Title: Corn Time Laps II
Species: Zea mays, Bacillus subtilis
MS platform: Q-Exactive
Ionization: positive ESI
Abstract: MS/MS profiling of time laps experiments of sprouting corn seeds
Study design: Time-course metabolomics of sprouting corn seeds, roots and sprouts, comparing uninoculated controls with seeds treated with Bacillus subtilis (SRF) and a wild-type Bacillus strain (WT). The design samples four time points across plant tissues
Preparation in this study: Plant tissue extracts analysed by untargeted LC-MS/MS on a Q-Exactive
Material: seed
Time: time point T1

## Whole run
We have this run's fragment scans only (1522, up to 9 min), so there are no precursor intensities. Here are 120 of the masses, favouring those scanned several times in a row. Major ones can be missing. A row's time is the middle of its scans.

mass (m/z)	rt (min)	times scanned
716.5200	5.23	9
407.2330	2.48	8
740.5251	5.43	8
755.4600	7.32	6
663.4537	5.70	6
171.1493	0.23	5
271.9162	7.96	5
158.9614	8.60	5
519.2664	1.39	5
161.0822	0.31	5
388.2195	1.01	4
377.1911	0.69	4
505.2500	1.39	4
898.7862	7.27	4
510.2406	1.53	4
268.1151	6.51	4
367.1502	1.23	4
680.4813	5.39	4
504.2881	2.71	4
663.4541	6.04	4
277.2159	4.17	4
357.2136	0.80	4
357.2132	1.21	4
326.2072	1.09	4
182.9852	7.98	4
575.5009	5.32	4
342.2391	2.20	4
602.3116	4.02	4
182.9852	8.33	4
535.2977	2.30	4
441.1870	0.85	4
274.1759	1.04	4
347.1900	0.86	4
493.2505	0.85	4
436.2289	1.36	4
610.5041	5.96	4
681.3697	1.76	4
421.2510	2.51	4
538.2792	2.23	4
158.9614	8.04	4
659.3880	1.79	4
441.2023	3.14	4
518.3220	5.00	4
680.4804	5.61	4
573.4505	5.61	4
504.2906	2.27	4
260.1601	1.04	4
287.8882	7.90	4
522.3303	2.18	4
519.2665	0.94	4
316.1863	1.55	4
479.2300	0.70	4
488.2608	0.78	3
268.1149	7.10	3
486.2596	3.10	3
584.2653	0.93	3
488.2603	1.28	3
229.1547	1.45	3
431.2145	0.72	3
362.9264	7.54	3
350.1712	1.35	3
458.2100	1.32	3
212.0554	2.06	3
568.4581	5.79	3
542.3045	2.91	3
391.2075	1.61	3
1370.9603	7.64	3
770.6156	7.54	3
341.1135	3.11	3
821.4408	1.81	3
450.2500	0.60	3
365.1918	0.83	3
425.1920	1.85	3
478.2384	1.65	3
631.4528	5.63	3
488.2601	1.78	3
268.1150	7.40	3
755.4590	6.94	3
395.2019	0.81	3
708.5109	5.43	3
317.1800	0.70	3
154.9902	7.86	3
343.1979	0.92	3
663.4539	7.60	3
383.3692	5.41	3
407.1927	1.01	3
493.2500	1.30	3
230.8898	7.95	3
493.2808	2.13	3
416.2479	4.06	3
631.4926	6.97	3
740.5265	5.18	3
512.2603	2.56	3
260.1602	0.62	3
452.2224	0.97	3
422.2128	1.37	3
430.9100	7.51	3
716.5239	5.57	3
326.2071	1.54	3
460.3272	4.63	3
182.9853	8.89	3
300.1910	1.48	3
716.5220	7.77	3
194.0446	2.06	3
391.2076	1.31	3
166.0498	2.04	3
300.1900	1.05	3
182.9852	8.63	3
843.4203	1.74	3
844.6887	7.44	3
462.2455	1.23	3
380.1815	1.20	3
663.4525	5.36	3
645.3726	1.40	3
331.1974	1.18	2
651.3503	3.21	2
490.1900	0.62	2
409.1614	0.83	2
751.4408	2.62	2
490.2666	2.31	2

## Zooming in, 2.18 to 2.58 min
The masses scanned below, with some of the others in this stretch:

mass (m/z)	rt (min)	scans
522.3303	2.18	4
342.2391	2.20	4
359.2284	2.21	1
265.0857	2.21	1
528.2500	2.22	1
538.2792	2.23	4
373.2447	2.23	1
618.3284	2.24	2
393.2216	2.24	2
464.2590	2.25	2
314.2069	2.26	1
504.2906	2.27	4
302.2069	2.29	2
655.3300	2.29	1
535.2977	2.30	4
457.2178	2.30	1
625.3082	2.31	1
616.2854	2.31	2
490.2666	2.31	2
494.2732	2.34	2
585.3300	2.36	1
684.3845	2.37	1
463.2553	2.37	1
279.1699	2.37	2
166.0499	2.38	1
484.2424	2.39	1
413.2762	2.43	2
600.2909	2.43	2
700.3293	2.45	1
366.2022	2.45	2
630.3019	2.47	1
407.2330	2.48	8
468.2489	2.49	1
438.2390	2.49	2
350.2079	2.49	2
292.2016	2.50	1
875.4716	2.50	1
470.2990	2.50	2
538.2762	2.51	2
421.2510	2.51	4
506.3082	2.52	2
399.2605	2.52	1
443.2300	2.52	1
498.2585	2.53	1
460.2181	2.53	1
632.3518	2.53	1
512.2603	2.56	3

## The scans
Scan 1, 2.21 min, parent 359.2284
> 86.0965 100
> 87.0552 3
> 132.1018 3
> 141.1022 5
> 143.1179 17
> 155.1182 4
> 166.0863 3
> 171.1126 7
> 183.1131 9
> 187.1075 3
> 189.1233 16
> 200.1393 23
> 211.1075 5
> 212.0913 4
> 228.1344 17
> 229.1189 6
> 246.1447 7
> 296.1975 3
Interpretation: Tentatively Leu-Asn-Ile, CCC(C)C(NC(=O)C(CC(N)=O)NC(=O)C(N)CC(C)C)C(=O)O or a related isomer (C16H30N4O5, [M+H]+).
Possible structures for C16H30N4O5 [M+H]+ (probability):
- Leu-Asn-Ile, CCC(C)C(NC(=O)C(CC(N)=O)NC(=O)C(N)CC(C)C)C(=O)O: 17%
- Ile-Asn-Ile, CCC(C)C(N)C(=O)NC(CC(N)=O)C(=O)NC(C(=O)O)C(C)CC: 12%
- Ile-Asn-Leu, CCC(C)C(N)C(=O)NC(CC(N)=O)C(=O)NC(CC(C)C)C(=O)O: 7%
- Leu-Asn-Leu, CC(C)CC(N)C(=O)NC(CC(N)=O)C(=O)NC(CC(C)C)C(=O)O: 6%
- none of these: 58%
Peak formulas, by exact mass:
- 246.1447: C10H20N3O4+
- 229.1189: C10H17N2O4+
- 228.1344: C10H18N3O3+
- 212.0913: C10H14NO4+
- 211.1075: C10H15N2O3+
- 200.1393: C9H18N3O2+
- 189.1233: C8H17N2O3+
- 183.1131: C9H15N2O2+
- 171.1126: C8H15N2O2+
- 155.1182: C8H15N2O+
- 143.1179: C7H15N2O+
- 141.1022: C7H13N2O+
- 86.0965: C5H12N+

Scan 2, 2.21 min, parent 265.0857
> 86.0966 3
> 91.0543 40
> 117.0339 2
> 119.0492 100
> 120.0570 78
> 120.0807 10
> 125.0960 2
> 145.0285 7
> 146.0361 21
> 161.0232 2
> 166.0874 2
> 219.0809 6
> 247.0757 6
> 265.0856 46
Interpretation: Ranked ion formulas (unconfirmed): C17H13O3+ 0.85; C9H17N2O5S+ 0.09. Under C17H13O3+: fragment formulas: 247.0757 C17H11O2+, 219.0809 C16H11O+, 145.0285 C9H5O2+, 119.0492 C8H7O+, 91.0543 C7H7+. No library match.

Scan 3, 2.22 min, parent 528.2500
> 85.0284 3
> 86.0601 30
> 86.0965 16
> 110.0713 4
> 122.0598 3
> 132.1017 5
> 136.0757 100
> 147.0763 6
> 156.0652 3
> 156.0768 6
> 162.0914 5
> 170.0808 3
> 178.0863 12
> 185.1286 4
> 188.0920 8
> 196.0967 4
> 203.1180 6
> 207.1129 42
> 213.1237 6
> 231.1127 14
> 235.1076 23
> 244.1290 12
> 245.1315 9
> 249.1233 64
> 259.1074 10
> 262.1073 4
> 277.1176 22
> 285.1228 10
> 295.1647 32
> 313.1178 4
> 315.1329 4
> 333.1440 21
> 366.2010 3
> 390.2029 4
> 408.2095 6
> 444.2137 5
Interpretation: Best ion formula, uncertain: C29H35N3NaO5+. This ion alone may not settle the call.
Peak formulas, by exact mass:
- 408.2095: C27H26N3O+
- 259.1074: C14H15N2O3+
- 235.1076: C12H15N2O3+
- 231.1127: C13H15N2O2+
- 203.1180: C12H15N2O+
- 188.0920: C8H14NO4+
- 185.1286: C9H17N2O2+
- 178.0863: C10H12NO2+
- 162.0914: C10H12NO+
- 156.0768: C6H10N3O2+
- 147.0763: C5H11N2O3+
- 136.0757: C8H10NO+
- 132.1017: C6H14NO2+
- 86.0965: C5H12N+
- 86.0601: C4H8NO+

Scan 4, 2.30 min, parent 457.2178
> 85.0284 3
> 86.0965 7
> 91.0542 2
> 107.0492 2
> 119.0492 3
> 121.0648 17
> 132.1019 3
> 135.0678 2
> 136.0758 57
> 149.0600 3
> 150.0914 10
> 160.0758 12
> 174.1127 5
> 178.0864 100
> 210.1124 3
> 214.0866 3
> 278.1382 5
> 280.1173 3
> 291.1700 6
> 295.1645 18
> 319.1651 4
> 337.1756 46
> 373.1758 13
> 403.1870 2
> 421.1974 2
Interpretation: Ion C21H33N2O9+, likely [M+H]+ of C21H32N2O9; structure open.
Peak formulas, by exact mass:
- 373.1758: C20H25N2O5+
- 337.1756: C17H25N2O5+
- 319.1651: C17H23N2O4+
- 295.1645: C15H23N2O4+
- 291.1700: C16H23N2O3+
- 278.1382: C15H20NO4+
- 178.0864: C10H12NO2+
- 174.1127: C8H16NO3+
- 160.0758: C10H10NO+
- 150.0914: C9H12NO+
- 136.0758: C8H10NO+
- 121.0648: C8H9O+
- 86.0965: C5H12N+

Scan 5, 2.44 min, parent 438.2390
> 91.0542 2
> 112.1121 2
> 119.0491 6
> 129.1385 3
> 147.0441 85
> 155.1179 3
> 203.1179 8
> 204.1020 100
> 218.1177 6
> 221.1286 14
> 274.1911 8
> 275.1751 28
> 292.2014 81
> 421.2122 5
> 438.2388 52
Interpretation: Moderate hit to Dicoumaroyl Spermidine, O=C(C=Cc1ccc(O)cc1)NCCCCNCCCNC(=O)C=Cc1ccc(O)cc1; C25H31N3O4 as [M+H]+. The formula is firmer than the structure. Compound class: Benzene and substituted derivatives.
Peak formulas, by exact mass:
- 438.2388: precursor
- 421.2122: C25H29N2O4+ (loss of NH3)
- 292.2014: C16H26N3O2+
- 275.1751: C16H23N2O2+
- 274.1911: C16H24N3O+
- 221.1286: C12H17N2O2+
- 204.1020: C12H14NO2+
- 203.1179: C12H15N2O+
- 147.0441: C9H7O2+
- 129.1385: C7H17N2+
- 119.0491: C8H7O+

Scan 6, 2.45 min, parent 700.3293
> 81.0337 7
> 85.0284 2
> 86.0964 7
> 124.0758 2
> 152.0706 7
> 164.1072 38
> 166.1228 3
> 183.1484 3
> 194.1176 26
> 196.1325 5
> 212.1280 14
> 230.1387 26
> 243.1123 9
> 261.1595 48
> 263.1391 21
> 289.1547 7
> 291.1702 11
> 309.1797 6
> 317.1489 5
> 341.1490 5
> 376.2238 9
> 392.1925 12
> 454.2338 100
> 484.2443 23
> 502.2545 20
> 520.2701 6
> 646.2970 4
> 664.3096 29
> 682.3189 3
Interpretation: Neutral losses: 2 H2O to 664.3096. Fragments with one fitting formula: 86.0964 C5H12N+. No confident formula. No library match.

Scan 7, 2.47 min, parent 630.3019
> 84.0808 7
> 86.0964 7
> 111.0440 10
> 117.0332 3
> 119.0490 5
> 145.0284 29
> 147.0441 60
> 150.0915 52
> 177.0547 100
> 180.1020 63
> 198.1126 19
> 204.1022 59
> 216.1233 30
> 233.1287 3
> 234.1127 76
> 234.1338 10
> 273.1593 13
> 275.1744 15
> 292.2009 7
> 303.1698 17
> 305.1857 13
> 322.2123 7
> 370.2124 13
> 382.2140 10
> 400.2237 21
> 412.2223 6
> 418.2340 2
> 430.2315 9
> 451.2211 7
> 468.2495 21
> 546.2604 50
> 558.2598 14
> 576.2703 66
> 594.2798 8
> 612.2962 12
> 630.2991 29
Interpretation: Ion C32H44N3O10+, likely [M+H]+ of C32H43N3O10; structure open.
Peak formulas, by exact mass:
- 630.2991: precursor
- 594.2798: C32H40N3O8+ (loss of 2 H2O)
- 576.2703: C32H38N3O7+ (loss of 3 H2O)
- 558.2598: C32H36N3O6+
- 546.2604: C31H36N3O6+
- 468.2495: C26H34N3O5+
- 451.2211: C26H31N2O5+
- 430.2315: C23H32N3O5+
- 412.2223: C23H30N3O4+
- 400.2237: C22H30N3O4+
- 382.2140: C22H28N3O3+
- 370.2124: C21H28N3O3+
- 322.2123: C17H28N3O3+
- 305.1857: C17H25N2O3+
- 303.1698: C17H23N2O3+
- 292.2009: C16H26N3O2+
- 275.1744: C16H23N2O2+
- 273.1593: C16H21N2O2+
- 234.1338: C10H20NO5+
- 234.1127: C13H16NO3+
- 216.1233: C10H18NO4+
- 204.1022: C12H14NO2+
- 198.1126: C10H16NO3+
- 180.1020: C10H14NO2+
- 177.0547: C10H9O3+
- 150.0915: C9H12NO+
- 147.0441: C9H7O2+
- 145.0284: C9H5O2+
- 119.0490: C8H7O+
- 111.0440: C6H7O2+
- 86.0964: C5H12N+
- 84.0808: C5H10N+

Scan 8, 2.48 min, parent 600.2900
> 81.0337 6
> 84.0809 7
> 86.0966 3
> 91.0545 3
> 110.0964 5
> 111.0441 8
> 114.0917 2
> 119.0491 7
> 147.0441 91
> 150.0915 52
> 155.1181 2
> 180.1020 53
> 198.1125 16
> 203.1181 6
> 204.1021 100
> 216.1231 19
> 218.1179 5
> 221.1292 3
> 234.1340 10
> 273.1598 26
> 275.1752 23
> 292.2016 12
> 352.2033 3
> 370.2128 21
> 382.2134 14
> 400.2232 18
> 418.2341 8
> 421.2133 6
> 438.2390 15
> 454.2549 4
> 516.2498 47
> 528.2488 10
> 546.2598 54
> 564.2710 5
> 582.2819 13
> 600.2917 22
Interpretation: Ion C31H42N3O9+, likely [M+H]+ of C31H41N3O9; structure open.
Possible structures for C31H41N3O9 [M+H]+ (probability):
- O=C(C=Cc1ccc(O)cc1)NCCCN(CCCCNCC(=O)C(O)C(O)C(O)CO)C(=O)C=Cc1ccc(O)cc1 (in silico): 14%
- none of these: 86%
Peak formulas, by exact mass:
- 600.2917: precursor
- 582.2819: C31H40N3O8+ (loss of H2O)
- 564.2710: C31H38N3O7+ (loss of 2 H2O)
- 546.2598: C31H36N3O6+ (loss of 3 H2O)
- 528.2488: C31H34N3O5+
- 516.2498: C30H34N3O5+
- 438.2390: C25H32N3O4+
- 418.2341: C22H32N3O5+
- 400.2232: C22H30N3O4+
- 382.2134: C22H28N3O3+
- 370.2128: C21H28N3O3+
- 292.2016: C16H26N3O2+
- 275.1752: C16H23N2O2+
- 273.1598: C16H21N2O2+
- 234.1340: C10H20NO5+
- 218.1179: C13H16NO2+
- 216.1231: C10H18NO4+
- 204.1021: C12H14NO2+
- 203.1181: C12H15N2O+
- 198.1125: C10H16NO3+
- 180.1020: C10H14NO2+
- 150.0915: C9H12NO+
- 147.0441: C9H7O2+
- 119.0491: C8H7O+
- 111.0441: C6H7O2+
- 110.0964: C7H12N+
- 84.0809: C5H10N+
- 81.0337: C5H5O+

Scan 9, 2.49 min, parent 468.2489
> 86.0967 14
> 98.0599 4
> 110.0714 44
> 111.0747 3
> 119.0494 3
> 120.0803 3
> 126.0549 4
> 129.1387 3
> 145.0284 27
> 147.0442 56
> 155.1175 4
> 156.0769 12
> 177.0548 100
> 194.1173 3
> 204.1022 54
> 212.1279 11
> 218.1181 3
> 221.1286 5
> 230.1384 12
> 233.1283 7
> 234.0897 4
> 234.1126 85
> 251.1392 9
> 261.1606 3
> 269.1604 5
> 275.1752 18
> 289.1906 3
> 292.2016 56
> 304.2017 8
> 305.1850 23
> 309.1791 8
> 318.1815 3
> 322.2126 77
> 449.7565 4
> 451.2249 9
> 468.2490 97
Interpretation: Ion formula C26H34N3O5+; adduct and structure open.
Peak formulas, by exact mass:
- 468.2490: precursor
- 451.2249: C26H31N2O5+ (loss of NH3)
- 322.2126: C17H28N3O3+
- 309.1791: C16H25N2O4+
- 305.1850: C17H25N2O3+
- 304.2017: C17H26N3O2+
- 292.2016: C16H26N3O2+
- 275.1752: C16H23N2O2+
- 251.1392: C13H19N2O3+
- 234.1126: C13H16NO3+
- 233.1283: C13H17N2O2+
- 230.1384: C11H20NO4+
- 221.1286: C12H17N2O2+
- 212.1279: C11H18NO3+
- 204.1022: C12H14NO2+
- 177.0548: C10H9O3+
- 156.0769: C6H10N3O2+
- 147.0442: C9H7O2+
- 145.0284: C9H5O2+
- 110.0714: C5H8N3+
- 86.0967: C5H12N+

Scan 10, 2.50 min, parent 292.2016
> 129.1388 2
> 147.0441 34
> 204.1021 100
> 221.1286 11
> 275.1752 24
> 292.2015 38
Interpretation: Ion formula C16H26N3O2+; adduct and structure open. May be an in-source fragment.
Peak formulas, by exact mass:
- 292.2015: precursor
- 275.1752: C16H23N2O2+ (loss of NH3)
- 221.1286: C12H17N2O2+ (loss of C4H9N)
- 204.1021: C12H14NO2+ (loss of C4H12N2)
- 147.0441: C9H7O2+

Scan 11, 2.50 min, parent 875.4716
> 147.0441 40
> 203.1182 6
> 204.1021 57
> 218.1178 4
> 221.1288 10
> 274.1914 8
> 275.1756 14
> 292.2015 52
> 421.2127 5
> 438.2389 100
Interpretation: Elutes with scan 5, and the two masses fit one molecule, C25H31N3O4, as [M+H]+ there and [2M+H]+ here. So this ion is probably C50H63N6O8+.
Peak formulas, by exact mass:
- 438.2389: C25H32N3O4+
- 292.2015: C16H26N3O2+
- 275.1756: C16H23N2O2+
- 274.1914: C16H24N3O+
- 221.1288: C12H17N2O2+
- 218.1178: C13H16NO2+
- 204.1021: C12H14NO2+
- 203.1182: C12H15N2O+
- 147.0441: C9H7O2+

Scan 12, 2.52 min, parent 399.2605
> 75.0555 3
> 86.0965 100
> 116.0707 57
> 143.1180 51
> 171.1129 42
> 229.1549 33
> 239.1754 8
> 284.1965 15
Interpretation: Tentatively Ile-Gly-Leu-Pro, CCC(C)C(N)C(=O)NCC(=O)NC(CC(C)C)C(=O)N1CCCC1C(=O)O or a related isomer (C19H34N4O5, [M+H]+).
Peak formulas, by exact mass:
- 284.1965: C14H26N3O3+
- 239.1754: C13H23N2O2+
- 229.1549: C11H21N2O3+
- 171.1129: C8H15N2O2+
- 143.1180: C7H15N2O+
- 116.0707: C5H10NO2+
- 86.0965: C5H12N+

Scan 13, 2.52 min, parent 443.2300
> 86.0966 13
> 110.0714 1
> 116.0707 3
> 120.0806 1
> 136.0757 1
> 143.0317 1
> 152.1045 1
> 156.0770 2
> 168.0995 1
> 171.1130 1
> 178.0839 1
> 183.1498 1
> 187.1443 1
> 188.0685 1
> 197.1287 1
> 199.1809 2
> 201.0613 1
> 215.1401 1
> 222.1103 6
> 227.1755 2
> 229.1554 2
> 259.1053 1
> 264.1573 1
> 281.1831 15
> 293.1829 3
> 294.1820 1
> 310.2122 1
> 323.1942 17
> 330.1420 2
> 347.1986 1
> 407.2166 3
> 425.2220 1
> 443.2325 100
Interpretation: Fragments with one fitting formula: 120.0806 C8H10N+, 116.0707 C5H10NO2+, 86.0966 C5H12N+. No confident formula. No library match.

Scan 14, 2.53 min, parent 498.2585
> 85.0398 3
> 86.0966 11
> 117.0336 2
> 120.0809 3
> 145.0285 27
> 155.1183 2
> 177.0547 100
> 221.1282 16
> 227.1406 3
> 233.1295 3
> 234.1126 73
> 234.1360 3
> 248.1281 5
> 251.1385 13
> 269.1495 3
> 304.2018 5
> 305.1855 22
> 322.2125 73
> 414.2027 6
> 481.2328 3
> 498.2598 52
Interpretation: Tentative: Di-feruloyl-spermidine (C27H35N3O6, [M+H]+), COc1cc(C=CC(=O)NCCCCNCCCNC(=O)C=Cc2ccc(O)c(OC)c2)ccc1O, or a close isomer. Belongs to Benzenoids > Phenols.
Peak formulas, by exact mass:
- 498.2598: precursor
- 322.2125: C17H28N3O3+
- 305.1855: C17H25N2O3+
- 234.1126: C13H16NO3+
- 177.0547: C10H9O3+
- 145.0285: C9H5O2+

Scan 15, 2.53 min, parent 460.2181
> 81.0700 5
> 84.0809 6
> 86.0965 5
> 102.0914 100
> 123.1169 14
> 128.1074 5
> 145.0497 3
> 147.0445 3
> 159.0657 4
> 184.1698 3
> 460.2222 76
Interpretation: Appears at about the same time as scan 5, and together they fit one molecule, C25H31N3O4, as [M+H]+ there and [M+Na]+ here. Tentatively Dicoumaroyl Spermidine, O=C(C=Cc1ccc(O)cc1)NCCCCNCCCNC(=O)C=Cc1ccc(O)cc1 or a related isomer (C25H31N3O4, [M+Na]+). This ion alone may not settle the call.
Peak formulas, by exact mass:
- 460.2222: precursor
- 159.0657: C7H11O4+
- 128.1074: C7H14NO+
- 123.1169: C9H15+
- 102.0914: C5H12NO+
- 86.0965: C5H12N+
- 84.0809: C5H10N+
- 81.0700: C6H9+

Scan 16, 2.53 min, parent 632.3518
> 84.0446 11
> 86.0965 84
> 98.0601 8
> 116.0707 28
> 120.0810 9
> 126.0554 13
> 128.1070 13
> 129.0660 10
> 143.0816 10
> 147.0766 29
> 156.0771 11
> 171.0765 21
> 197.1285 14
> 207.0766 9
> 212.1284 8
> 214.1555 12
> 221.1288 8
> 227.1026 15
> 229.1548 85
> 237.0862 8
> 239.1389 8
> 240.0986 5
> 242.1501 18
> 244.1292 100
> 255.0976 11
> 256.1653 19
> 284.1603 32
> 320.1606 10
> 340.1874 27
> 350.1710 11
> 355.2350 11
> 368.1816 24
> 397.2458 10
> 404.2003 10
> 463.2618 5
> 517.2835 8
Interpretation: Ion C28H50N5O11+, likely [M+H]+ of C28H49N5O11; structure open. A better scan would help confirm this.
Peak formulas, by exact mass:
- 517.2835: C23H41N4O9+
- 368.1816: C17H26N3O6+
- 350.1710: C17H24N3O5+
- 340.1874: C16H26N3O5+
- 320.1606: C16H22N3O4+
- 284.1603: C13H22N3O4+
- 256.1653: C12H22N3O3+
- 255.0976: C11H15N2O5+
- 244.1292: C10H18N3O4+
- 242.1501: C11H20N3O3+
- 240.0986: C10H14N3O4+
- 239.1389: C12H19N2O3+
- 237.0862: C11H13N2O4+
- 229.1548: C11H21N2O3+
- 227.1026: C10H15N2O4+
- 221.1288: C12H17N2O2+
- 214.1555: C10H20N3O2+
- 212.1284: C11H18NO3+
- 207.0766: C10H11N2O3+
- 197.1285: C10H17N2O2+
- 171.0765: C7H11N2O3+
- 156.0771: C6H10N3O2+
- 147.0766: C5H11N2O3+
- 143.0816: C6H11N2O2+
- 129.0660: C5H9N2O2+
- 128.1070: C7H14NO+
- 126.0554: C6H8NO2+
- 120.0810: C8H10N+
- 116.0707: C5H10NO2+
- 98.0601: C5H8NO+
- 86.0965: C5H12N+
- 84.0446: C4H6NO+

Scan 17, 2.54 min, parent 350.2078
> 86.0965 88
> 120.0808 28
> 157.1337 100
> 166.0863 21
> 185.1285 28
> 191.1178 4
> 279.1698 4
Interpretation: Likely Ile-Ala-Phe, CCC(C)C(N)C(=O)NC(C)C(=O)NC(Cc1ccccc1)C(=O)O or a close isomer (C18H27N3O4, [M+H]+). Likely class: Polypeptides.
Peak formulas, by exact mass:
- 185.1285: C9H17N2O2+
- 166.0863: C9H12NO2+
- 157.1337: C8H17N2O+
- 120.0808: C8H10N+
- 86.0965: C5H12N+

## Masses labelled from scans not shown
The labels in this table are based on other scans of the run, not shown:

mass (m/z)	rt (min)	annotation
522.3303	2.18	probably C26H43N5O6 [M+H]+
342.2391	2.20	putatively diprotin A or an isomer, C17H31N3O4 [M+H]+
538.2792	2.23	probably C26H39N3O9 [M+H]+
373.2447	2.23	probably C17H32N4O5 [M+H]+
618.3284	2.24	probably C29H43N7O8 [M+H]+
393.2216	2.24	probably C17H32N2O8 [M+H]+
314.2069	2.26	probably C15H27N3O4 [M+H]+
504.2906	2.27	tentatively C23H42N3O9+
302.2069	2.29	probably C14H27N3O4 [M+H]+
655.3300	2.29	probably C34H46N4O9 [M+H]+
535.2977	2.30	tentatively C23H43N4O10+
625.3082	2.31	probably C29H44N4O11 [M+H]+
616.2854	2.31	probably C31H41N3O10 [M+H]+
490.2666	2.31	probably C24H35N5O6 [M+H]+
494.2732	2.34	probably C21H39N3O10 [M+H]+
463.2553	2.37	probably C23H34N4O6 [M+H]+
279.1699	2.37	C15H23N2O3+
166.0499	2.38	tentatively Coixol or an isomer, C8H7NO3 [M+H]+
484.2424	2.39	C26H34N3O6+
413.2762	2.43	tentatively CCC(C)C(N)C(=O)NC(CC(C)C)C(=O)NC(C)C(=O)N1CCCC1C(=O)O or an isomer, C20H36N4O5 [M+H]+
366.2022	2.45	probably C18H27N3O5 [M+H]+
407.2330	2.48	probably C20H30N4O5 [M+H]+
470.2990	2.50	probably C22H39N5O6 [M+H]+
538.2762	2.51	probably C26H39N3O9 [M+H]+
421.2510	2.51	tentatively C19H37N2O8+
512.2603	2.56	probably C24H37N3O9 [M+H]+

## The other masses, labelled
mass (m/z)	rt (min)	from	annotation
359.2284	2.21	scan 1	tentatively Leu-Asn-Ile or an isomer, C16H30N4O5 [M+H]+
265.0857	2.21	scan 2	not assigned
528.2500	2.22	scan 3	tentatively C29H35N3NaO5+
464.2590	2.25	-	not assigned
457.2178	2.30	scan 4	probably C21H32N2O9 [M+H]+
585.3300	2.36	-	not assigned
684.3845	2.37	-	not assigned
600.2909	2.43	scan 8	probably C31H41N3O9 [M+H]+
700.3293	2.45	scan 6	not assigned
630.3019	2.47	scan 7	probably C32H43N3O10 [M+H]+
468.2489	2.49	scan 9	C26H34N3O5+
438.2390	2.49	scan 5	tentatively Dicoumaroyl Spermidine or an isomer, C25H31N3O4 [M+H]+
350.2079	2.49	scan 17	likely Ile-Ala-Phe or an isomer, C18H27N3O4 [M+H]+
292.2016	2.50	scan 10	C16H26N3O2+
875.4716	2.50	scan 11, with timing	probably [2M+H]+ of the molecule that gives 438.2390 (tentatively Dicoumaroyl Spermidine or an isomer)
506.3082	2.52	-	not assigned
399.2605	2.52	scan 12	tentatively Ile-Gly-Leu-Pro or an isomer, C19H34N4O5 [M+H]+
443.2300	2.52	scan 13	not assigned
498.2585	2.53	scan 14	tentatively Di-feruloyl-spermidine or an isomer, C27H35N3O6 [M+H]+
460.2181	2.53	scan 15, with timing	probably [M+Na]+ of the molecule that gives 438.2390 (tentatively Dicoumaroyl Spermidine or an isomer)
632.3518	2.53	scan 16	probably C28H49N5O11 [M+H]+

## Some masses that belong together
- At 2.49 min, 3 masses probably come from one molecule, tentatively Dicoumaroyl Spermidine or an isomer (C25H31N3O4): 438.2390 [M+H]+, 460.2181 [M+Na]+ and 875.4716 [2M+H]+.